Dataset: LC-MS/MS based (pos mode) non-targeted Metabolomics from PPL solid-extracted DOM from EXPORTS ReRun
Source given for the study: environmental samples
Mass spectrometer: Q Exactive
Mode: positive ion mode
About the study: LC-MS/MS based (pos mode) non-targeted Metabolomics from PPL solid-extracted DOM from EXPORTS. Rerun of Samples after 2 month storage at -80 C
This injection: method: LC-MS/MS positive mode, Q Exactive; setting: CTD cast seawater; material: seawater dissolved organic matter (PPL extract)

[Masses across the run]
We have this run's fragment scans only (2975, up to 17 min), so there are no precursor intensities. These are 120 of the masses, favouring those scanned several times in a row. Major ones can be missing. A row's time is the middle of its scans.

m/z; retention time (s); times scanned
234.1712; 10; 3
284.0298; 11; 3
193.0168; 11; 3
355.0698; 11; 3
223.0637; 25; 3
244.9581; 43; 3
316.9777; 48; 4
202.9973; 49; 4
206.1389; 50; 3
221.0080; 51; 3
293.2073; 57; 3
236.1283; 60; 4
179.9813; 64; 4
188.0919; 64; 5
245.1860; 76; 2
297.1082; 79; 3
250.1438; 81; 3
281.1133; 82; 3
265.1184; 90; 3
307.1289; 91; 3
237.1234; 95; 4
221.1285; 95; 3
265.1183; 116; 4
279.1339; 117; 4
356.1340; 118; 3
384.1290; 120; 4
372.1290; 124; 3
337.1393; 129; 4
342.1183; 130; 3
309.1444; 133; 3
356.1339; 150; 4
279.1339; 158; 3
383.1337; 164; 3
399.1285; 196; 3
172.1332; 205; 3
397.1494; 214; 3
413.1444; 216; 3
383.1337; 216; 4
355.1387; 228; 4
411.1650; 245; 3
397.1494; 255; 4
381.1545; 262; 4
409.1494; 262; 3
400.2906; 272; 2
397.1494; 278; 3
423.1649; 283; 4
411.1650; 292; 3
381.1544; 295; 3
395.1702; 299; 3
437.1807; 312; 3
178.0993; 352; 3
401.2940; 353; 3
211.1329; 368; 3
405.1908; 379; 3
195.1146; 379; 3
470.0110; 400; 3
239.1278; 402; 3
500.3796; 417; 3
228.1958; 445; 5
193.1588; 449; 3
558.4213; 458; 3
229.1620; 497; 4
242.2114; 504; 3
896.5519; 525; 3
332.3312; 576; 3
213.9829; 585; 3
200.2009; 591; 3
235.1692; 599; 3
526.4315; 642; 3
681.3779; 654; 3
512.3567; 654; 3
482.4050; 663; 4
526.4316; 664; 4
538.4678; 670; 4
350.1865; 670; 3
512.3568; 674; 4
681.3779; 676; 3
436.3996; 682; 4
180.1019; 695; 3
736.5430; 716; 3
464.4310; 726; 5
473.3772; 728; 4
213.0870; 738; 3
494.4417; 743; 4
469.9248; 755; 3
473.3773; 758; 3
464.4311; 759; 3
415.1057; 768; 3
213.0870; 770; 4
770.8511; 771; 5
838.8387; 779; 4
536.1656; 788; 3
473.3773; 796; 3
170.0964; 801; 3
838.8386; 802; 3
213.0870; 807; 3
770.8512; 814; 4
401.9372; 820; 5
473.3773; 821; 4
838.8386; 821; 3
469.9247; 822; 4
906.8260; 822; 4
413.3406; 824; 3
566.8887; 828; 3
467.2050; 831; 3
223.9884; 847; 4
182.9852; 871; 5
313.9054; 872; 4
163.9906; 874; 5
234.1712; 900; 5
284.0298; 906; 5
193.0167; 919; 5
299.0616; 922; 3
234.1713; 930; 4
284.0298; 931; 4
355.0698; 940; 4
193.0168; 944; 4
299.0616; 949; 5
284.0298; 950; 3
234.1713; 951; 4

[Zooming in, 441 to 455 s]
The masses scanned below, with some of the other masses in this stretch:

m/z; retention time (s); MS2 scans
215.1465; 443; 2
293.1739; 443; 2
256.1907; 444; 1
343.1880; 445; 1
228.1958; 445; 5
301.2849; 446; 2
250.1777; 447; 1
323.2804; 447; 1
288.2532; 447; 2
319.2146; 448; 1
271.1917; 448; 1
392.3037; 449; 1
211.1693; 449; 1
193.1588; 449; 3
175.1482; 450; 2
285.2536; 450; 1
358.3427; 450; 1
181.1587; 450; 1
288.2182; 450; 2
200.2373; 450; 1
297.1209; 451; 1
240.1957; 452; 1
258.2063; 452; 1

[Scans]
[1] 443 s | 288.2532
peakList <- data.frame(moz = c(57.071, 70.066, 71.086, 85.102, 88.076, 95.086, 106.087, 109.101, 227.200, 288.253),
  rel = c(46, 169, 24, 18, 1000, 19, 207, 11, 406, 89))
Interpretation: [M+H]+, C16H33NO3, CCCCCCCCCCCC(=O)N(CCO)CCO, Lauryl diethanolamide [level 2] Chain isomers are possible. Class: Lipids and lipid-like molecules > Fatty Acyls.
Fragment ions: 70.066 C4H8N+; 71.086 C5H11+; 85.102 C6H13+; 88.076 C4H10NO+; 95.086 C7H11+; 106.087 C4H12NO2+; 109.101 C8H13+; 227.200 C14H27O2+ (C2H7NO lost); 288.253 precursor

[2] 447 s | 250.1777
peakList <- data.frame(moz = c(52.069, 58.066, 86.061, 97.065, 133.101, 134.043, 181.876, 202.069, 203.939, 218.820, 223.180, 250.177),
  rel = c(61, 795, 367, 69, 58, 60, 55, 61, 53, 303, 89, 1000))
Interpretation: Ion formula C13H25NNaO2+; adduct and structure open. This ion alone may not settle the call. Estimated probability 0.97.
Fragment ions: 58.066 C3H8N+; 86.061 C4H8NO+; 97.065 C6H9O+; 133.101 C10H13+; 250.177 precursor

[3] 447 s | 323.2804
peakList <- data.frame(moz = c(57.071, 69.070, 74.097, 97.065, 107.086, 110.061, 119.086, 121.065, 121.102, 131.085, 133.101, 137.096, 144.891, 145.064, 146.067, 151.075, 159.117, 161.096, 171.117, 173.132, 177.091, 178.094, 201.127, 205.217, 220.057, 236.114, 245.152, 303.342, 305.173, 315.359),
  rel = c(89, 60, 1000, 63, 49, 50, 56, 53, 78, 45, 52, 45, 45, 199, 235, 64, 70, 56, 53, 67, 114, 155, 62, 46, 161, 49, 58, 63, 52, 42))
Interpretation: By mass alone: 121.102 C9H13+, 121.065 C8H9O+, 119.086 C9H11+, 97.065 C6H9O+, 74.097 C4H12N+, 69.070 C5H9+. Formula candidates: C18H35N4O+ 0.11. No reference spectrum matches.

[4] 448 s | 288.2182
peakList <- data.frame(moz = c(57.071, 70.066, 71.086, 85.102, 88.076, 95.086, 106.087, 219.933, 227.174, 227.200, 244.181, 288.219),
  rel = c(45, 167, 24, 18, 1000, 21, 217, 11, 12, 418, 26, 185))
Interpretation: Ion formula probably C15H30NO4+. Estimated probability 0.57.
Fragment ions: 57.071 C4H9+; 70.066 C4H8N+; 88.076 C4H10NO+; 106.087 C4H12NO2+; 227.200 C14H27O2+ (CH3NO2 lost); 288.219 precursor

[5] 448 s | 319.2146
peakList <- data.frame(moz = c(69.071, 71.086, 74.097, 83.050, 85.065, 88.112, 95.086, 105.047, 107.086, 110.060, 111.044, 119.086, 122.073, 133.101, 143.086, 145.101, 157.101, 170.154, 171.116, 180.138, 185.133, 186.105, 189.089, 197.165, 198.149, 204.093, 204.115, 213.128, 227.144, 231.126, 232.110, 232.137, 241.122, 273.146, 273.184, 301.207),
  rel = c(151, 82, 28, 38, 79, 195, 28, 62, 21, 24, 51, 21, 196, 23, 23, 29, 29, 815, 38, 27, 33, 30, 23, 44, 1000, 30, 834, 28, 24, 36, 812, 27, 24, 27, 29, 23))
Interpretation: By mass alone: 111.044 C6H7O2+, 88.112 C5H14N+, 85.065 C5H9O+, 71.086 C5H11+, 69.071 C5H9+. No formula scored well. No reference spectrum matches.

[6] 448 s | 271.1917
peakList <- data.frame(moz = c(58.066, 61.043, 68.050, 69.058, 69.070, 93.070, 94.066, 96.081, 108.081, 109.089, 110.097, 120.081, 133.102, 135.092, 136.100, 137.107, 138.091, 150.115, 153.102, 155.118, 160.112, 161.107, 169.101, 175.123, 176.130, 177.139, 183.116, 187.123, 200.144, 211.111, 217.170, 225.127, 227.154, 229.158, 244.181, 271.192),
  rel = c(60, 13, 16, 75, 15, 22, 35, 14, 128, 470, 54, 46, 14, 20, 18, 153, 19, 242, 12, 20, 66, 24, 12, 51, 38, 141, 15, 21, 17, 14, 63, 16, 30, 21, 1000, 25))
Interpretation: Precursor loses HCN to 244.181. By mass alone: 160.112 C11H14N+, 137.107 C8H13N2+, 110.097 C7H12N+, 108.081 C7H10N+. No formula scored well. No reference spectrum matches.

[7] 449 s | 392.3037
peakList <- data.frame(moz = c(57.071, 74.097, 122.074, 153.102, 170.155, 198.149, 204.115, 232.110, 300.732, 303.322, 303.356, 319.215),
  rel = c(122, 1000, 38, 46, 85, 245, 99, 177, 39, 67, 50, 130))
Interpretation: By mass alone: 170.155 C10H20NO+, 74.097 C4H12N+. No formula scored well. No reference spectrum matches.

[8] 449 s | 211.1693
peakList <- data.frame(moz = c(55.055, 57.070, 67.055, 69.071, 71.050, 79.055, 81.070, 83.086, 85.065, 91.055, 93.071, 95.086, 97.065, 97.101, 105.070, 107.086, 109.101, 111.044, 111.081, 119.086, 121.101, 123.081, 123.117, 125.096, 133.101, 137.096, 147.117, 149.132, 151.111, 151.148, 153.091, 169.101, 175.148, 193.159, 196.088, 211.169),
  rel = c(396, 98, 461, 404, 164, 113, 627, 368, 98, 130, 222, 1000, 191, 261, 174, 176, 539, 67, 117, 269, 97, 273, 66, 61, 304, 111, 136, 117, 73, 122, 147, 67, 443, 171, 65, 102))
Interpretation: Probably FA 13:1;O, C13H24O3, as [M+H-H2O]+. Estimated probability 0.74.
Fragment ions: 55.055 C4H7+; 57.070 C4H9+; 67.055 C5H7+; 69.071 C5H9+; 71.050 C4H7O+; 79.055 C6H7+; 81.070 C6H9+; 83.086 C6H11+; 85.065 C5H9O+; 91.055 C7H7+; 93.071 C7H9+; 95.086 C7H11+; 97.065 C6H9O+; 97.101 C7H13+; 105.070 C8H9+; 107.086 C8H11+; 109.101 C8H13+; 111.044 C6H7O2+; 111.081 C7H11O+; 121.101 C9H13+ (C4H10O2 lost); 123.081 C8H11O+ (C5H12O lost); 123.117 C9H15+ (C4H8O2 lost); 125.096 C8H13O+ (C5H10O lost); 133.101 C10H13+; 137.096 C9H13O+ (C4H10O lost); 147.117 C11H15+; 149.132 C11H17+ (C2H6O2 lost); 151.111 C10H15O+ (C3H8O lost); 151.148 C11H19+ (C2H4O2 lost); 153.091 C9H13O2+ (C4H10 lost); 175.148 C13H19+ (2 H2O lost); 193.159 C13H21O+ (H2O lost); 211.169 precursor

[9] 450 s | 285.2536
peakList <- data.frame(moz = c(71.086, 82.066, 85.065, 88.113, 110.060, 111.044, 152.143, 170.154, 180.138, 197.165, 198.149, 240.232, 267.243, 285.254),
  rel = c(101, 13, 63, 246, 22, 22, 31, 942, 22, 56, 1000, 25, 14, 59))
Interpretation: [M+H]+ of C16H32N2O2; best candidate, uncertain: N,N'-dipentylhexanediamide, CCCCCNC(=O)CCCCC(=O)NCCCCC. Estimated probability 0.59. Class: Fatty Acyls.
Ranked candidates for C16H32N2O2 [M+H]+: N,N'-dipentylhexanediamide, CCCCCNC(=O)CCCCC(=O)NCCCCC (0.59); N,N'-bis(3-methylbutyl)hexanediamide, CC(C)CCNC(=O)CCCCC(=O)NCCC(C)C (0.06); something else (0.35)
Fragment ions: 71.086 C5H11+; 85.065 C5H9O+; 88.113 C5H14N+; 170.154 C10H20NO+; 197.165 C11H21N2O+ (C5H12O lost); 198.149 C11H20NO2+ (C5H13N lost); 285.254 precursor

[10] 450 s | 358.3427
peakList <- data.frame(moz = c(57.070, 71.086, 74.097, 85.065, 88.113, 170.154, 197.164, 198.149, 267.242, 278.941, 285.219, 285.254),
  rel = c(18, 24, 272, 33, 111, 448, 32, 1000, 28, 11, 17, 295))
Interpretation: By mass alone: 170.154 C10H20NO+, 88.113 C5H14N+, 74.097 C4H12N+. Formula candidates: C20H44N3O2+ 0.25. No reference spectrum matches.

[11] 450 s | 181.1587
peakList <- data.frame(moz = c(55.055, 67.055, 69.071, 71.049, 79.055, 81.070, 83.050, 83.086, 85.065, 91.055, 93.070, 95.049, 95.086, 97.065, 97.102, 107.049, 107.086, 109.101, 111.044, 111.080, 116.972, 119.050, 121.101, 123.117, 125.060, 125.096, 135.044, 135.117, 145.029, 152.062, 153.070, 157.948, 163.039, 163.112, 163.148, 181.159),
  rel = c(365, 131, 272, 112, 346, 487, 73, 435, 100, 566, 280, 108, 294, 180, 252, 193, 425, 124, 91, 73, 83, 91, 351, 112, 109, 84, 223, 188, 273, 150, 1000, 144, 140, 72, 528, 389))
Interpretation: Ion formula C12H21O+; adduct and structure open. Estimated probability 1.00.
Fragment ions: 55.055 C4H7+; 67.055 C5H7+; 69.071 C5H9+; 71.049 C4H7O+; 79.055 C6H7+; 81.070 C6H9+; 83.050 C5H7O+ (C7H14 lost); 83.086 C6H11+ (C6H10O lost); 85.065 C5H9O+ (C7H12 lost); 91.055 C7H7+; 93.070 C7H9+ (C5H12O lost); 95.049 C6H7O+ (C6H14 lost); 95.086 C7H11+ (C5H10O lost); 97.065 C6H9O+ (C6H12 lost); 97.102 C7H13+ (C5H8O lost); 107.086 C8H11+ (C4H10O lost); 109.101 C8H13+ (C4H8O lost); 111.080 C7H11O+ (C5H10 lost); 121.101 C9H13+ (C3H8O lost); 123.117 C9H15+ (C3H6O lost); 125.096 C8H13O+ (C4H8 lost); 135.117 C10H15+ (C2H6O lost); 163.148 C12H19+ (H2O lost); 181.159 precursor

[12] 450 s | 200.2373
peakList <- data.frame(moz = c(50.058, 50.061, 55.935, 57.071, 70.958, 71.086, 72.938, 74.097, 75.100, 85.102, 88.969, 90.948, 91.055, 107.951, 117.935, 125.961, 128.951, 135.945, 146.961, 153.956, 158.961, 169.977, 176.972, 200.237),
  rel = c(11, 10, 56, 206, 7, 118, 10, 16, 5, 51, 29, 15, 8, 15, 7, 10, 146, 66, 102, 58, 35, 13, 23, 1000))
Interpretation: Ion formula C13H30N+; adduct and structure open.

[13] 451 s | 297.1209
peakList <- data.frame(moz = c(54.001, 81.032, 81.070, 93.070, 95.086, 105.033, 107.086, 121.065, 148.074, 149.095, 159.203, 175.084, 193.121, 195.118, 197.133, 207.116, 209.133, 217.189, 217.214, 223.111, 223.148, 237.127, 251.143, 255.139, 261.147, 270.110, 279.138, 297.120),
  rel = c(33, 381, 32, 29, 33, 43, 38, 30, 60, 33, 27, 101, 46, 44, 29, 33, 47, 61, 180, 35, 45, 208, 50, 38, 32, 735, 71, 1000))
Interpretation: Precursor loses HCN to 270.110. By mass alone: 107.086 C8H11+. No formula scored well. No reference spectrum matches.

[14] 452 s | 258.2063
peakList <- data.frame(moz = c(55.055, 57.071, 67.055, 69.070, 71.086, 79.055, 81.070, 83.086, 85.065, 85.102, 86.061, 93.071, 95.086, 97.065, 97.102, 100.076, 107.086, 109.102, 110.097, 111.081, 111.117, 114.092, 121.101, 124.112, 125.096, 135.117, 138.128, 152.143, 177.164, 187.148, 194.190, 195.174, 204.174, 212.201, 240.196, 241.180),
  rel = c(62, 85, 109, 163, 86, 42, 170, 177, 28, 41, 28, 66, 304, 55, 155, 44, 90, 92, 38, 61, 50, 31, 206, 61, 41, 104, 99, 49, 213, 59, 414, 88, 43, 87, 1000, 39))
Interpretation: C14H28NO3+; most likely C14H27NO3 as [M+H]+. No structure assigned. Estimated probability 0.98. Class: Fatty Acyls.
Ranked candidates for C14H27NO3 [M+H]+: 14-amino-14-oxotetradecanoic acid, NC(=O)CCCCCCCCCCCCC(=O)O (in silico) (0.12); 14-amino-7-oxotetradecanoic acid, NCCCCCCCC(=O)CCCCCC(=O)O (0.06); something else (0.82)
Fragment ions: 55.055 C4H7+; 57.071 C4H9+; 67.055 C5H7+; 69.070 C5H9+; 71.086 C5H11+; 79.055 C6H7+; 81.070 C6H9+; 83.086 C6H11+; 85.102 C6H13+; 93.071 C7H9+; 95.086 C7H11+; 97.065 C6H9O+; 97.102 C7H13+; 100.076 C5H10NO+; 107.086 C8H11+; 109.102 C8H13+; 111.081 C7H11O+; 111.117 C8H15+; 121.101 C9H13+; 124.112 C8H14N+; 125.096 C8H13O+; 135.117 C10H15+; 138.128 C9H16N+; 152.143 C10H18N+; 177.164 C13H21+; 187.148 C14H19+; 194.190 C13H24N+ (CH2O2 + H2O lost); 195.174 C13H23O+ (CH5NO2 lost); 212.201 C13H26NO+ (CH2O2 lost); 240.196 C14H26NO2+ (H2O lost)

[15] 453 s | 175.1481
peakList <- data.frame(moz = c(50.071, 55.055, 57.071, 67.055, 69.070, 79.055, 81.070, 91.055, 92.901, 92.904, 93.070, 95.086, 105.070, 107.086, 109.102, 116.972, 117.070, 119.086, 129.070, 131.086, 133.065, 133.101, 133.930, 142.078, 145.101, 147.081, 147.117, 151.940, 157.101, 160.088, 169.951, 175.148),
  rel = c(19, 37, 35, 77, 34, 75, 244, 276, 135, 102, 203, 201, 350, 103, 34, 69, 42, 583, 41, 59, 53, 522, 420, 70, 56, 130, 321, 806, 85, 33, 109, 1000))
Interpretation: Ion formula C13H19+; adduct and structure open. Possibly formed in the source. Estimated probability 1.00.
Fragment ions: 55.055 C4H7+; 57.071 C4H9+; 67.055 C5H7+; 69.070 C5H9+; 79.055 C6H7+ (C7H12 lost); 81.070 C6H9+ (C7H10 lost); 91.055 C7H7+ (C6H12 lost); 93.070 C7H9+ (C6H10 lost); 95.086 C7H11+ (C6H8 lost); 105.070 C8H9+ (C5H10 lost); 107.086 C8H11+ (C5H8 lost); 109.102 C8H13+ (C5H6 lost); 117.070 C9H9+ (C4H10 lost); 119.086 C9H11+ (C4H8 lost); 131.086 C10H11+ (C3H8 lost); 133.101 C10H13+ (C3H6 lost); 145.101 C11H13+ (C2H6 lost); 147.117 C11H15+ (C2H4 lost); 175.148 precursor

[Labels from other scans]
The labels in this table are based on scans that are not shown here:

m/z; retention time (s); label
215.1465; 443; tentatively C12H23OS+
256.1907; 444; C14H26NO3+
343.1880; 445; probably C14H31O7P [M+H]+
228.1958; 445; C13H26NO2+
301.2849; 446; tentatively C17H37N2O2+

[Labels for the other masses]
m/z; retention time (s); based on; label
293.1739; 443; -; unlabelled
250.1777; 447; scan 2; probably C13H25NNaO2+
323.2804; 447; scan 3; unlabelled
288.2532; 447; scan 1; putatively Lauryl diethanolamide or an isomer, C16H33NO3 [M+H]+, usually a lab contaminant
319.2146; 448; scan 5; unlabelled
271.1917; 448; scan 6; unlabelled
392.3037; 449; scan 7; unlabelled
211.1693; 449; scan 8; likely FA 13:1;O, C13H24O3 [M+H-H2O]+
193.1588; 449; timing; probably [M+H-2H2O]+ of the molecule that gives 211.1693 (likely FA 13:1;O)
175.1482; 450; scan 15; C13H19+
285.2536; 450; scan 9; tentatively N,N'-dipentylhexanediamide, C16H32N2O2 [M+H]+, usually a lab contaminant
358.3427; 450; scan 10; unlabelled
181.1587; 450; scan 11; C12H21O+
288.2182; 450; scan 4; tentatively C15H30NO4+
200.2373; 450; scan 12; probably C13H30N+
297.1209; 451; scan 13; unlabelled
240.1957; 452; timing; probably [M+H-H2O]+ of the molecule that gives 258.2063 (C14H27NO3)
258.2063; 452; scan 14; probably C14H27NO3 [M+H]+

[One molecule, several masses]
- At 449 s, 2 masses probably come from one molecule, likely FA 13:1;O (C13H24O3): 211.1693 [M+H-H2O]+ and 193.1588 [M+H-2H2O]+.
- At 452 s, 2 masses probably come from one molecule, C14H27NO3: 258.2063 [M+H]+ and 240.1957 [M+H-H2O]+.